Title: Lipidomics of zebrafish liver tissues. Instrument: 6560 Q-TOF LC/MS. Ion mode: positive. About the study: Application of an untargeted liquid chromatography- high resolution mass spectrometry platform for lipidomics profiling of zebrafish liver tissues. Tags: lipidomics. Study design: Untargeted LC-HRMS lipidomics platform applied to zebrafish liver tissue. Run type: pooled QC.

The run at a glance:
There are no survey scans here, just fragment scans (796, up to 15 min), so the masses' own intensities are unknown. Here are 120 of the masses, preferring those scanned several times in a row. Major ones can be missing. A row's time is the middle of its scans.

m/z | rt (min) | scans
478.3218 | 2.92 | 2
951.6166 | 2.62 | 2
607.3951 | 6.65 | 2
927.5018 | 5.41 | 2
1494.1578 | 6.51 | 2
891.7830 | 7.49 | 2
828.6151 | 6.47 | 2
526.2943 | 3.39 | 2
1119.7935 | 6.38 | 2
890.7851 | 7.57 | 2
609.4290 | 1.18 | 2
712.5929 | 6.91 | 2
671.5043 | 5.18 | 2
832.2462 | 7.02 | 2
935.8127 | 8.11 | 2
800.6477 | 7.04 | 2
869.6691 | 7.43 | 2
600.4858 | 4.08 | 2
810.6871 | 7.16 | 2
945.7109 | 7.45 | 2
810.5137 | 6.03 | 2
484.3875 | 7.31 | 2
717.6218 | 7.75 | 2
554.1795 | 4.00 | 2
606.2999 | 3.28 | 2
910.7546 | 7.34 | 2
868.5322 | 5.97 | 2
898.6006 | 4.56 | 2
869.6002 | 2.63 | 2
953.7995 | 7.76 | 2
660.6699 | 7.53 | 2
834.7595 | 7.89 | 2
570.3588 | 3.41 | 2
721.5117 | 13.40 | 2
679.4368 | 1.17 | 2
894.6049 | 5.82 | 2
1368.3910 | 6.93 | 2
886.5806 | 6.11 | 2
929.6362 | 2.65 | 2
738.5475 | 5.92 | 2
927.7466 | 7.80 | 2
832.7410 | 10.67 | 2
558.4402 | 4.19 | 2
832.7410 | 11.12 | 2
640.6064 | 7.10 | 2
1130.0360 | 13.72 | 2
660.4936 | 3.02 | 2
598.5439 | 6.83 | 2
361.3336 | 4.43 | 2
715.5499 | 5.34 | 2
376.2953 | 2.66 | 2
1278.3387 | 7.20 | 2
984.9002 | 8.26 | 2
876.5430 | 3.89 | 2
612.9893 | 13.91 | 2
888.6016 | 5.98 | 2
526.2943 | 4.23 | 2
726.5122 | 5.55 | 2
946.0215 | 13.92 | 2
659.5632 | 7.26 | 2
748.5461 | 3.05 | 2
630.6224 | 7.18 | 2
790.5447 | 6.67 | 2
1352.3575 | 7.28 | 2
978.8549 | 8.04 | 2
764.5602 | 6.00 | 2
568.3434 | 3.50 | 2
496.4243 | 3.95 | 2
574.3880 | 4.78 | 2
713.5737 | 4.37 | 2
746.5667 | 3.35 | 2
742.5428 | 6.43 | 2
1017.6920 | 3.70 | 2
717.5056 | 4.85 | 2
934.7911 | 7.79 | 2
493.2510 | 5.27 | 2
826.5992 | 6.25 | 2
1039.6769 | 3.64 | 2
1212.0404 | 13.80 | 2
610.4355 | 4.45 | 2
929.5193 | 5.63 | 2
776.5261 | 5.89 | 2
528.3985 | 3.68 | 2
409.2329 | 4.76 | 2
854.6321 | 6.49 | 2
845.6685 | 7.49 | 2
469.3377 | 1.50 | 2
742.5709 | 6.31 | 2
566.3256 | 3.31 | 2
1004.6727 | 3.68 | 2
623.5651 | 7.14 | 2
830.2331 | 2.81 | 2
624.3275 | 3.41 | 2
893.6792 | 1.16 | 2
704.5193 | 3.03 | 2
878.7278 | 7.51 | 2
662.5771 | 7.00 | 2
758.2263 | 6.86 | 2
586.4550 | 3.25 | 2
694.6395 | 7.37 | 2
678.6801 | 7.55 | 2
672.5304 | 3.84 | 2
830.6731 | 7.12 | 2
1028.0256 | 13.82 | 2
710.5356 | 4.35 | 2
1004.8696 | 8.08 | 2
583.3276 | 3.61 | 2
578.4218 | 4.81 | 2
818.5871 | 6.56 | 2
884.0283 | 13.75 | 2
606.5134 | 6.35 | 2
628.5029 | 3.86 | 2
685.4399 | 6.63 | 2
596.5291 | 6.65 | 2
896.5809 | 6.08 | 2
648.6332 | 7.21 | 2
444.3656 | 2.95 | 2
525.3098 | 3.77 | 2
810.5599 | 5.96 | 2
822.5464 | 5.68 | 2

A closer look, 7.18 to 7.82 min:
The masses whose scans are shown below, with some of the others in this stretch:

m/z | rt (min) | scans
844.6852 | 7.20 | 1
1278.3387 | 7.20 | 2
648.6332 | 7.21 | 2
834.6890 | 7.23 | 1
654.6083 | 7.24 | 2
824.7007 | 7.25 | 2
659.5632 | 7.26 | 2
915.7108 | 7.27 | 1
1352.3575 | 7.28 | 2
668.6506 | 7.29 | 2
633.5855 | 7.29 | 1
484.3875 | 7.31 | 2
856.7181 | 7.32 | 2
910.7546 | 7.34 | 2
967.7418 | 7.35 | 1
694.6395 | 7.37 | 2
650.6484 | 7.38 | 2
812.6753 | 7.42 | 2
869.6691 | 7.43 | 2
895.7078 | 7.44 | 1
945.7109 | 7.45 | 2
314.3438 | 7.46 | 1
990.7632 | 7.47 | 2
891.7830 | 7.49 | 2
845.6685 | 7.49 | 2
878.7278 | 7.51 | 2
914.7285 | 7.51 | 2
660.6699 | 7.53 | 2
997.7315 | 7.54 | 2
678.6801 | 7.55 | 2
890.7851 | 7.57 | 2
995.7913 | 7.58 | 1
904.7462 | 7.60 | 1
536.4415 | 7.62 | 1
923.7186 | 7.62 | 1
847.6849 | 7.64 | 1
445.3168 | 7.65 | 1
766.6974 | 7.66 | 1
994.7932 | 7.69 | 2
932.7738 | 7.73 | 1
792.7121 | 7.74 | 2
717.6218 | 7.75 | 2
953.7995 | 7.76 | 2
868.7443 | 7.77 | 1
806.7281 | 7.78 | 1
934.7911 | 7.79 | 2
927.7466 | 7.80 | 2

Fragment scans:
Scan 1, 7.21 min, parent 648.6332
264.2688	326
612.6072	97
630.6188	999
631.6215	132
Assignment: Ion formula C42H82NO3+; adduct and structure open. Estimated probability 1.00. Likely class: Sphingolipids.
Fragment ions:
  630.6188 C42H80NO2+ loss of H2O
  612.6072 C42H78NO+ loss of 2 H2O
  264.2688 C18H34N+

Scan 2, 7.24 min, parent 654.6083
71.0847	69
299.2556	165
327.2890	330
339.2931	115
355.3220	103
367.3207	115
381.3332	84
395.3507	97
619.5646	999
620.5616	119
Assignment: Lipid: DG 37:1 (C40H76O5, [M+NH4]+). Only the total of carbons and double bonds is known.
Fragment ions:
  620.5616 C39H74NO4+
  619.5646 C40H75O4+ loss of H2O + NH3
  395.3507 C25H47O3+
  367.3207 C23H43O3+
  355.3220 C22H43O3+
  339.2931 C24H37N+•
  327.2890 C20H39O3+
  71.0847 C5H11+

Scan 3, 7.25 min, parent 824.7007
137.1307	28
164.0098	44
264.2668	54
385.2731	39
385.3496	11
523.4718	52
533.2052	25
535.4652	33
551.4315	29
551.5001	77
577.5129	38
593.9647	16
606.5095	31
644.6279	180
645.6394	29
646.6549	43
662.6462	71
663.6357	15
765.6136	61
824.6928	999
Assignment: [M+H]+ of HexCer 18:1;O2/25:1, C49H93NO8 (rule-based lipid annotation).
Fragment ions:
  824.6928 precursor
  662.6462 C43H84NO3+
  644.6279 C47H80+•
  606.5095 C37H68NO5+
  551.5001 C35H67O4+
  551.4315 C33H59O6+
  523.4718 C33H63O4+
  385.2731 C25H37O3+
  264.2668 C18H34N+

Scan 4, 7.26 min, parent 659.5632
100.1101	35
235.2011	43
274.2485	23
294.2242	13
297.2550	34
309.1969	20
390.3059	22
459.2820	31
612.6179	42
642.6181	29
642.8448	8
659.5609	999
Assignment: Elutes with scan 2, and together they fit one molecule, C40H76O5, as [M+NH4]+ there and [M+Na]+ here. That would make the ion C40H76NaO5+.

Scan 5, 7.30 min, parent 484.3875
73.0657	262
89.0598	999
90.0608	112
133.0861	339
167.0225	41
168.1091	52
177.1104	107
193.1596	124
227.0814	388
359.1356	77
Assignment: C24H54NO8+; most likely C24H50O8 as [M+NH4]+. No structure assigned. Estimated probability 0.91. Likely class: Organooxygen compounds.
Fragment ions:
  193.1596 C13H21O+
  133.0861 C6H13O3+
  89.0598 C4H9O2+
  73.0657 C4H9O+

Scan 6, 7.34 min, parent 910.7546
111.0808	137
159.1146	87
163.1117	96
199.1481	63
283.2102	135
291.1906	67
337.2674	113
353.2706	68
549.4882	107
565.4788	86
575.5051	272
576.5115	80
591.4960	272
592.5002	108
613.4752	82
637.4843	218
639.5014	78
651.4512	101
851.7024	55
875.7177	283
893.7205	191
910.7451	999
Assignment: Neutral losses: NH3 to 893.7205. Small ions: 111.0808 C7H11O+.

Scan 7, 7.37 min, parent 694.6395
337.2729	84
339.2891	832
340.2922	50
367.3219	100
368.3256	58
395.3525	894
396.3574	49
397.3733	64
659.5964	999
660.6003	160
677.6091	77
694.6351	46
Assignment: The fragments point to diacylglycerol: DG 18:1_22:1, C43H80O5, [M+NH4]+.
Fragment ions:
  694.6351 precursor
  677.6091 C43H81O5+ loss of NH3
  659.5964 C43H79O4+ loss of H2O + NH3
  395.3525 C25H47O3+
  367.3219 C23H43O3+
  339.2891 C21H39O3+
  337.2729 C21H37O3+

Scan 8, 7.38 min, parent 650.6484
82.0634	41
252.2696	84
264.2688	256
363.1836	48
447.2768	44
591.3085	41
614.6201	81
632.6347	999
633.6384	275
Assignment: A weak lead: Cer 42:1;O2, C42H83NO3, [M+H]+. This scan alone may not settle the call. Estimated probability 0.70.
Fragment ions:
  632.6347 C42H82NO2+ loss of H2O
  614.6201 C42H80NO+ loss of 2 H2O
  264.2688 C18H34N+
  252.2696 C17H34N+

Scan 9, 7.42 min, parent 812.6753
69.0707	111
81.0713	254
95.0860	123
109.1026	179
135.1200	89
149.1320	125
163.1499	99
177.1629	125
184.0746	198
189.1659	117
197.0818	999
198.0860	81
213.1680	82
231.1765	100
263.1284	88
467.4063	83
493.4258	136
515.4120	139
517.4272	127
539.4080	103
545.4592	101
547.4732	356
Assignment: Small ions: 149.1320 C11H17+, 95.0860 C7H11+, 69.0707 C5H9+.

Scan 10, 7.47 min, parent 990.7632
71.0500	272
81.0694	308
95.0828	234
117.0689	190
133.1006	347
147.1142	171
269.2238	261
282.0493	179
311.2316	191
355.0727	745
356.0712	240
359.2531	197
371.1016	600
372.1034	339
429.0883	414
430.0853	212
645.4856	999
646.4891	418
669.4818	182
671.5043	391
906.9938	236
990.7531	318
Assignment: Small ions: 133.1006 C10H13+, 81.0694 C6H9+, 71.0500 C4H7O+. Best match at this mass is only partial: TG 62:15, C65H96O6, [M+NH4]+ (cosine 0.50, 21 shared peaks).

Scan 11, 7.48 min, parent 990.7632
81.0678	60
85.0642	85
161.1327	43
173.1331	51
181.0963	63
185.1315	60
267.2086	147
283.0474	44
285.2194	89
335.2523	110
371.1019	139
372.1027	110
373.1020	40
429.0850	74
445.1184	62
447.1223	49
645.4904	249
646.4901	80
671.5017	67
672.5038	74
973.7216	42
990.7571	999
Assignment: Ion formula probably C65H100NO6+. Estimated probability 0.75. Likely class: Glycerolipids.
Fragment ions:
  990.7571 precursor
  973.7216 C65H97O6+ loss of NH3
  671.5017 C45H67O4+
  372.1027 C26H14NO2+
  285.2194 C20H29O+
  283.0474 C15H9NO5+•
  185.1315 C14H17+
  173.1331 C13H17+
  161.1327 C12H17+
  85.0642 C5H9O+

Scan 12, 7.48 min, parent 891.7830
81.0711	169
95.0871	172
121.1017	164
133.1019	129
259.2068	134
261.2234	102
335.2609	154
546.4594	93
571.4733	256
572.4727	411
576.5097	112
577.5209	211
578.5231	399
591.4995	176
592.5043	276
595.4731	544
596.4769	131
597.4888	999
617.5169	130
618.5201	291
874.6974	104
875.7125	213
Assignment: Small ions: 133.1019 C10H13+, 121.1017 C9H13+.

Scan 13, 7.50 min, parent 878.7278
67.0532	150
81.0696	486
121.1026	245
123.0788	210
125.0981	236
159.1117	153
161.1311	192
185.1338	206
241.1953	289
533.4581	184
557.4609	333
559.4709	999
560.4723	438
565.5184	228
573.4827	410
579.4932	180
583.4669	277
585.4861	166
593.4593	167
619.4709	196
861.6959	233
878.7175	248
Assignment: Ion formula probably C56H96NO6+. Estimated probability 0.82.
Fragment ions:
  878.7175 precursor
  861.6959 C56H93O6+ loss of NH3
  619.4709 C41H63O4+
  593.4593 C39H61O4+
  585.4861 C38H65O4+
  565.5184 C36H69O4+
  559.4709 C36H63O4+
  533.4581 C34H61O4+
  241.1953 C18H25+
  81.0696 C6H9+
  67.0532 C5H7+

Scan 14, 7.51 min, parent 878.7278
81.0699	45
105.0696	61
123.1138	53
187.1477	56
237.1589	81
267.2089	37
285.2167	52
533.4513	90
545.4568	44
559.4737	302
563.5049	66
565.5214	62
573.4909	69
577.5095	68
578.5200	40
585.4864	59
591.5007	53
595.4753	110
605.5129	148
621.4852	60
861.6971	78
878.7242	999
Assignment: Ion formula probably C56H96NO6+. Estimated probability 0.87. Likely class: Glycerolipids.
Fragment ions:
  878.7242 precursor
  861.6971 C56H93O6+ loss of NH3
  621.4852 C41H65O4+
  605.5129 C38H69O5+
  595.4753 C39H63O4+
  585.4864 C38H65O4+
  577.5095 C36H67NO4+•
  563.5049 C36H67O4+
  559.4737 C36H63O4+
  545.4568 C35H61O4+
  267.2089 C20H27+
  187.1477 C14H19+
  105.0696 C8H9+
  81.0699 C6H9+

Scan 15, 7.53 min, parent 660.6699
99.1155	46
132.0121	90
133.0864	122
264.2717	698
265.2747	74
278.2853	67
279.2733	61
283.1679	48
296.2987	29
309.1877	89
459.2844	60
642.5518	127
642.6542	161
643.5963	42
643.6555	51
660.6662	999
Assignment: Ion formula probably C44H86NO2+.

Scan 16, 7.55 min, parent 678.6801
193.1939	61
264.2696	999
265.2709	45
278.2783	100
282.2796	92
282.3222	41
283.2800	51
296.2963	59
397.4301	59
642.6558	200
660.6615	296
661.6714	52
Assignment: ceramide; Cer 18:1;O2/26:0; C44H87NO3; [M+H]+.
Fragment ions:
  660.6615 C44H86NO2+ loss of H2O
  642.6558 C44H84NO+ loss of 2 H2O
  296.2963 C19H38NO+
  282.2796 C18H36NO+
  264.2696 C18H34N+
  193.1939 C14H25+

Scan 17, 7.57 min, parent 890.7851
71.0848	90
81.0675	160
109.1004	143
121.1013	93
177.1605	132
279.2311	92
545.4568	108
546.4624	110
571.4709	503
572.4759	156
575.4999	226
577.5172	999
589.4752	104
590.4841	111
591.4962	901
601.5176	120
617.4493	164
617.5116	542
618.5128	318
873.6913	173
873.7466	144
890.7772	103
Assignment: C55H104NO7+; most likely C55H100O7 as [M+NH4]+. No structure assigned. Estimated probability 0.98. Likely class: Glycerolipids.
Fragment ions:
  890.7772 precursor
  617.5116 C39H69O5+
  601.5176 C39H69O4+
  591.4962 C37H67O5+
  577.5172 C37H69O4+
  575.4999 C37H67O4+
  546.4624 C35H62O4+•
  545.4568 C35H61O4+
  279.2311 C18H31O2+
  121.1013 C9H13+
  109.1004 C8H13+
  71.0848 C5H11+

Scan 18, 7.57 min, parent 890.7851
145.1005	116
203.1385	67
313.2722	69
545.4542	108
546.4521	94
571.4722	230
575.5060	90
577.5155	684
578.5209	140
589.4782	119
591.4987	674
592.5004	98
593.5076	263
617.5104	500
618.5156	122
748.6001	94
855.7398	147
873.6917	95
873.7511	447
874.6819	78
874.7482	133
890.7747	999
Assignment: C55H104NO7+; most likely C55H100O7 as [M+NH4]+. No structure assigned. Estimated probability 0.91. Likely class: Glycerolipids.
Fragment ions:
  890.7747 precursor
  874.7482 C54H100NO7+ loss of CH4
  873.7511 C55H101O7+ loss of NH3
  855.7398 C55H99O6+ loss of H2O + NH3
  617.5104 C39H69O5+
  591.4987 C37H67O5+
  589.4782 C37H65O5+
  577.5155 C37H69O4+
  575.5060 C37H67O4+
  546.4521 C34H60NO4+
  545.4542 C35H61O4+
  313.2722 C19H37O3+
  145.1005 C11H13+

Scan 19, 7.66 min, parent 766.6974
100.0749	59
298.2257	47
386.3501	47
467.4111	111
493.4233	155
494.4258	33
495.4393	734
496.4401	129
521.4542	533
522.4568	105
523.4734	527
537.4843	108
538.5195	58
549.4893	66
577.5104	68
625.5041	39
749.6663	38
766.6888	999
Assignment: triacylglycerol; TG 44:1; C47H88O6; [M+NH4]+.
Fragment ions:
  766.6888 precursor
  749.6663 C47H89O6+ loss of NH3
  549.4893 C35H65O4+
  538.5195 C34H68NO3+
  537.4843 C34H65O4+
  523.4734 C33H63O4+
  521.4542 C33H61O4+
  495.4393 C31H59O4+
  493.4233 C31H57O4+
  467.4111 C29H55O4+
  100.0749 C5H10NO+

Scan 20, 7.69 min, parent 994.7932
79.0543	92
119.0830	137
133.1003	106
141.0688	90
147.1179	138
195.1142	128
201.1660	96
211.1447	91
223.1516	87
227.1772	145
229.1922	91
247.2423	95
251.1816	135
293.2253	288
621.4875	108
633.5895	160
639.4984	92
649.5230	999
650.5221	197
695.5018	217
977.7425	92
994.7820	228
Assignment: Ion formula C65H104NO6+; adduct and structure open. Estimated probability 0.98. Likely class: Glycerolipids.
Fragment ions:
  994.7820 precursor
  695.5018 C47H67O4+
  650.5221 C43H70O4+•
  639.4984 C41H67O5+
  621.4875 C41H65O4+
  293.2253 C22H29+
  247.2423 C18H31+
  141.0688 C11H9+
  133.1003 C10H13+
  79.0543 C6H7+

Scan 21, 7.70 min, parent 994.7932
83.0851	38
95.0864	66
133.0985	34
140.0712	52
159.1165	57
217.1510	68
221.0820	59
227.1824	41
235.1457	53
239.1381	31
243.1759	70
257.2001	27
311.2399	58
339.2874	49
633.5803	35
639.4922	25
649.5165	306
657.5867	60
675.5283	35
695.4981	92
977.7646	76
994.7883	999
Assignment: Lipid: TG 62:13 (C65H100O6, [M+NH4]+).
Fragment ions:
  994.7883 precursor
  977.7646 C65H101O6+ loss of NH3
  695.4981 C47H67O4+
  649.5165 C43H69O4+
  633.5803 C41H77O4+
  339.2874 C21H39O3+
  221.0820 C12H13O4+
  159.1165 C12H15+
  140.0712 C7H10NO2+
  95.0864 C7H11+
  83.0851 C6H11+

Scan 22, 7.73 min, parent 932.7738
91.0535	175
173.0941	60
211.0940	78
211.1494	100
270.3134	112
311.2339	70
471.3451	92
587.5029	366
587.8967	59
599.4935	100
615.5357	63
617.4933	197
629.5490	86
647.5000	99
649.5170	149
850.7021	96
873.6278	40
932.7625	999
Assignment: Ion formula C60H102NO6+; adduct and structure open. Estimated probability 0.98. Likely class: Glycerolipids.
Fragment ions:
  932.7625 precursor
  850.7021 C58H92NO3+
  649.5170 C43H69O4+
  647.5000 C43H67O4+
  629.5490 C41H73O4+
  617.4933 C42H65O3+
  615.5357 C40H71O4+
  599.4935 C38H65NO4+•
  587.5029 C38H67O4+
  471.3451 C30H47O4+
  270.3134 C18H40N+
  91.0535 C7H7+

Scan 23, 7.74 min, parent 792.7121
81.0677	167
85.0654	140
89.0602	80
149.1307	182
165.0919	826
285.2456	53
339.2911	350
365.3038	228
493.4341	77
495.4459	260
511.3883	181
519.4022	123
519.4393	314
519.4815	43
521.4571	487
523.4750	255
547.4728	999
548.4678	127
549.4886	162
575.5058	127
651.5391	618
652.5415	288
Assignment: Ion formula C49H94NO6+; adduct and structure open. Estimated probability 1.00. Likely class: Glycerolipids.
Fragment ions:
  651.5391 C39H73NO6+•
  575.5058 C37H67O4+
  549.4886 C35H65O4+
  548.4678 C34H62NO4+
  547.4728 C35H63O4+
  523.4750 C33H63O4+
  521.4571 C33H61O4+
  519.4393 C33H59O4+
  511.3883 C29H53NO6+•
  365.3038 C23H41O3+
  165.0919 C10H13O2+
  85.0654 C5H9O+

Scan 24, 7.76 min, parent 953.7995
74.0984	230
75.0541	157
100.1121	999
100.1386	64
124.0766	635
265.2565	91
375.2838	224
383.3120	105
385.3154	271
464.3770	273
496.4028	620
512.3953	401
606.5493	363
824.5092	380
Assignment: Small ions: 124.0766 C7H10NO+, 100.1121 C6H14N+, 75.0541 C2H7N2O+.

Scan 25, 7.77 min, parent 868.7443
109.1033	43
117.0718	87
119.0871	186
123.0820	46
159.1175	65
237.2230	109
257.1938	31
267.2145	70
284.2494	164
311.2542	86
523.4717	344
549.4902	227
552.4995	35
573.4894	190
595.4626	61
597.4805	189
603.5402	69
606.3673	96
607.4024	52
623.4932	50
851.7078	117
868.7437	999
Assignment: Ion formula C55H98NO6+; adduct and structure open. Estimated probability 1.00. Likely class: Glycerolipids.
Fragment ions:
  868.7437 precursor
  851.7078 C55H95O6+ loss of NH3
  623.4932 C40H65NO4+•
  595.4626 C38H61NO4+•
  573.4894 C37H65O4+
  552.4995 C34H66NO4+
  523.4717 C33H63O4+
  284.2494 C21H32+•
  159.1175 C12H15+

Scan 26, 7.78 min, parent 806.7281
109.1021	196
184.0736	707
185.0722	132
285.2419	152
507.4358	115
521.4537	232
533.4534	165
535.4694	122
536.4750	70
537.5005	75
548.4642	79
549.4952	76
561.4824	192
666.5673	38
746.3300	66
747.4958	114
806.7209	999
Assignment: Level 3: TG 47:2 | C50H92O6 | [M+NH4]+. Only the total of carbons and double bonds is known.
Fragment ions:
  806.7209 precursor
  666.5673 C40H76NO6+
  548.4642 C34H62NO4+
  535.4694 C34H63O4+
  533.4534 C34H61O4+
  521.4537 C33H61O4+
  285.2419 C17H33O3+
  109.1021 C8H13+

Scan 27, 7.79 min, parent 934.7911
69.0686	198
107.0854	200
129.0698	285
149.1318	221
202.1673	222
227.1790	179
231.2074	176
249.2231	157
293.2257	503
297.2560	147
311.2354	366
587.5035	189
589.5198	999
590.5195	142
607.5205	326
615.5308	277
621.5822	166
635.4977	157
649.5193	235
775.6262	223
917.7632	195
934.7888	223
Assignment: Ion formula C60H104NO6+; adduct and structure open. Estimated probability 0.94. Likely class: Glycerolipids.
Fragment ions:
  934.7888 precursor
  917.7632 C60H101O6+ loss of NH3
  775.6262 C51H83O5+
  649.5193 C43H69O4+
  621.5822 C40H77O4+
  615.5308 C40H71O4+
  589.5198 C38H69O4+
  587.5035 C38H67O4+
  311.2354 C22H31O+
  297.2560 C22H33+
  293.2257 C22H29+
  227.1790 C17H23+
  149.1318 C11H17+
  129.0698 C10H9+
  107.0854 C8H11+

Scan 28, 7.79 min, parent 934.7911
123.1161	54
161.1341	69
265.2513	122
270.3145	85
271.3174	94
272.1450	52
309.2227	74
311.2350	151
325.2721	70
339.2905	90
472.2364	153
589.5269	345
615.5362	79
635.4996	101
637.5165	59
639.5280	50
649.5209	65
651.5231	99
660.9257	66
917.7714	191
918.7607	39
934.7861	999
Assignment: Ion formula C60H104NO6+; adduct and structure open. Estimated probability 1.00. Likely class: Glycerolipids.
Fragment ions:
  934.7861 precursor
  918.7607 C60H102O6+•
  651.5231 C42H69NO4+•
  649.5209 C43H69O4+
  637.5165 C42H69O4+
  635.4996 C42H67O4+
  615.5362 C40H71O4+
  339.2905 C21H39O3+
  325.2721 C20H37O3+
  311.2350 C22H31O+
  309.2227 C22H29O+
  270.3145 C18H40N+
  265.2513 C18H33O+
  123.1161 C9H15+

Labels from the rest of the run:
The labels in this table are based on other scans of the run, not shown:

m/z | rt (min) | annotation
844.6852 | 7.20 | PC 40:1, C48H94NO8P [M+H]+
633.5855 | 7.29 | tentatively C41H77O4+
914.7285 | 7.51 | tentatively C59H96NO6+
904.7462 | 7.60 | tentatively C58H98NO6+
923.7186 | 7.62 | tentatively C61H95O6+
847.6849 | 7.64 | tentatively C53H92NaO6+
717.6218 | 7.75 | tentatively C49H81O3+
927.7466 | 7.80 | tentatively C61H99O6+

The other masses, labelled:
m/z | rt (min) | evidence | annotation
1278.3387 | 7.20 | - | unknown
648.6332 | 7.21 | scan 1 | C42H82NO3+
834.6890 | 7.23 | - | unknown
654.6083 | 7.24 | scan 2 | DG 37:1, C40H76O5 [M+NH4]+
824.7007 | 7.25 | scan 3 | HexCer 18:1;O2/25:1, C49H93NO8 [M+H]+
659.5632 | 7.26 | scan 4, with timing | probably [M+Na]+ of the molecule that gives 654.6083 (DG 37:1)
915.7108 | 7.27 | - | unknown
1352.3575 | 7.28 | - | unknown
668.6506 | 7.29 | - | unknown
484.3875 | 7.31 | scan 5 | probably C24H50O8 [M+NH4]+
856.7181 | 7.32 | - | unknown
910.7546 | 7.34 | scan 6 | unknown
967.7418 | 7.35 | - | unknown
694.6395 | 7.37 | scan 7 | DG 18:1_22:1, C43H80O5 [M+NH4]+
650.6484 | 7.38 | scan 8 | tentatively Cer 42:1;O2, C42H83NO3 [M+H]+
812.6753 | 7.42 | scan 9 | unknown
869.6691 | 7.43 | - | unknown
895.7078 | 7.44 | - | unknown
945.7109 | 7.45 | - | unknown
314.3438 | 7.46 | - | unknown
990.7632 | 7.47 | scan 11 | tentatively C65H100NO6+
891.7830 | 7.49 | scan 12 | unknown
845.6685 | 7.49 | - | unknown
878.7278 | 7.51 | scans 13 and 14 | tentatively C56H96NO6+
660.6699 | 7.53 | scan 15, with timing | probably [M+H-H2O]+ of the molecule that gives 678.6801 (Cer 18:1;O2/26:0)
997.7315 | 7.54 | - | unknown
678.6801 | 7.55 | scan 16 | Cer 18:1;O2/26:0, C44H87NO3 [M+H]+
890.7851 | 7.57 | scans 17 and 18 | probably C55H100O7 [M+NH4]+
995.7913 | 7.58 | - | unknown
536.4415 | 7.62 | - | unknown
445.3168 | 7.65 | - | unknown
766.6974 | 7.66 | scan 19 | TG 44:1, C47H88O6 [M+NH4]+
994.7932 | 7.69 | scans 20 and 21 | TG 62:13, C65H100O6 [M+NH4]+
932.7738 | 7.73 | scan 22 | C60H102NO6+
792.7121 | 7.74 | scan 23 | C49H94NO6+
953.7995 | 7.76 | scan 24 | unknown
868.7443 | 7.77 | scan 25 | C55H98NO6+
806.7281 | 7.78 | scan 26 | TG 47:2, C50H92O6 [M+NH4]+
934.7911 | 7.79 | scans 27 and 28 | C60H104NO6+

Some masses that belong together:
- At 7.24 min, 2 masses probably come from one molecule, DG 37:1 (C40H76O5): 654.6083 [M+NH4]+ and 659.5632 [M+Na]+.
- At 7.55 min, 2 masses probably come from one molecule, Cer 18:1;O2/26:0 (C44H87NO3): 678.6801 [M+H]+ and 660.6699 [M+H-H2O]+.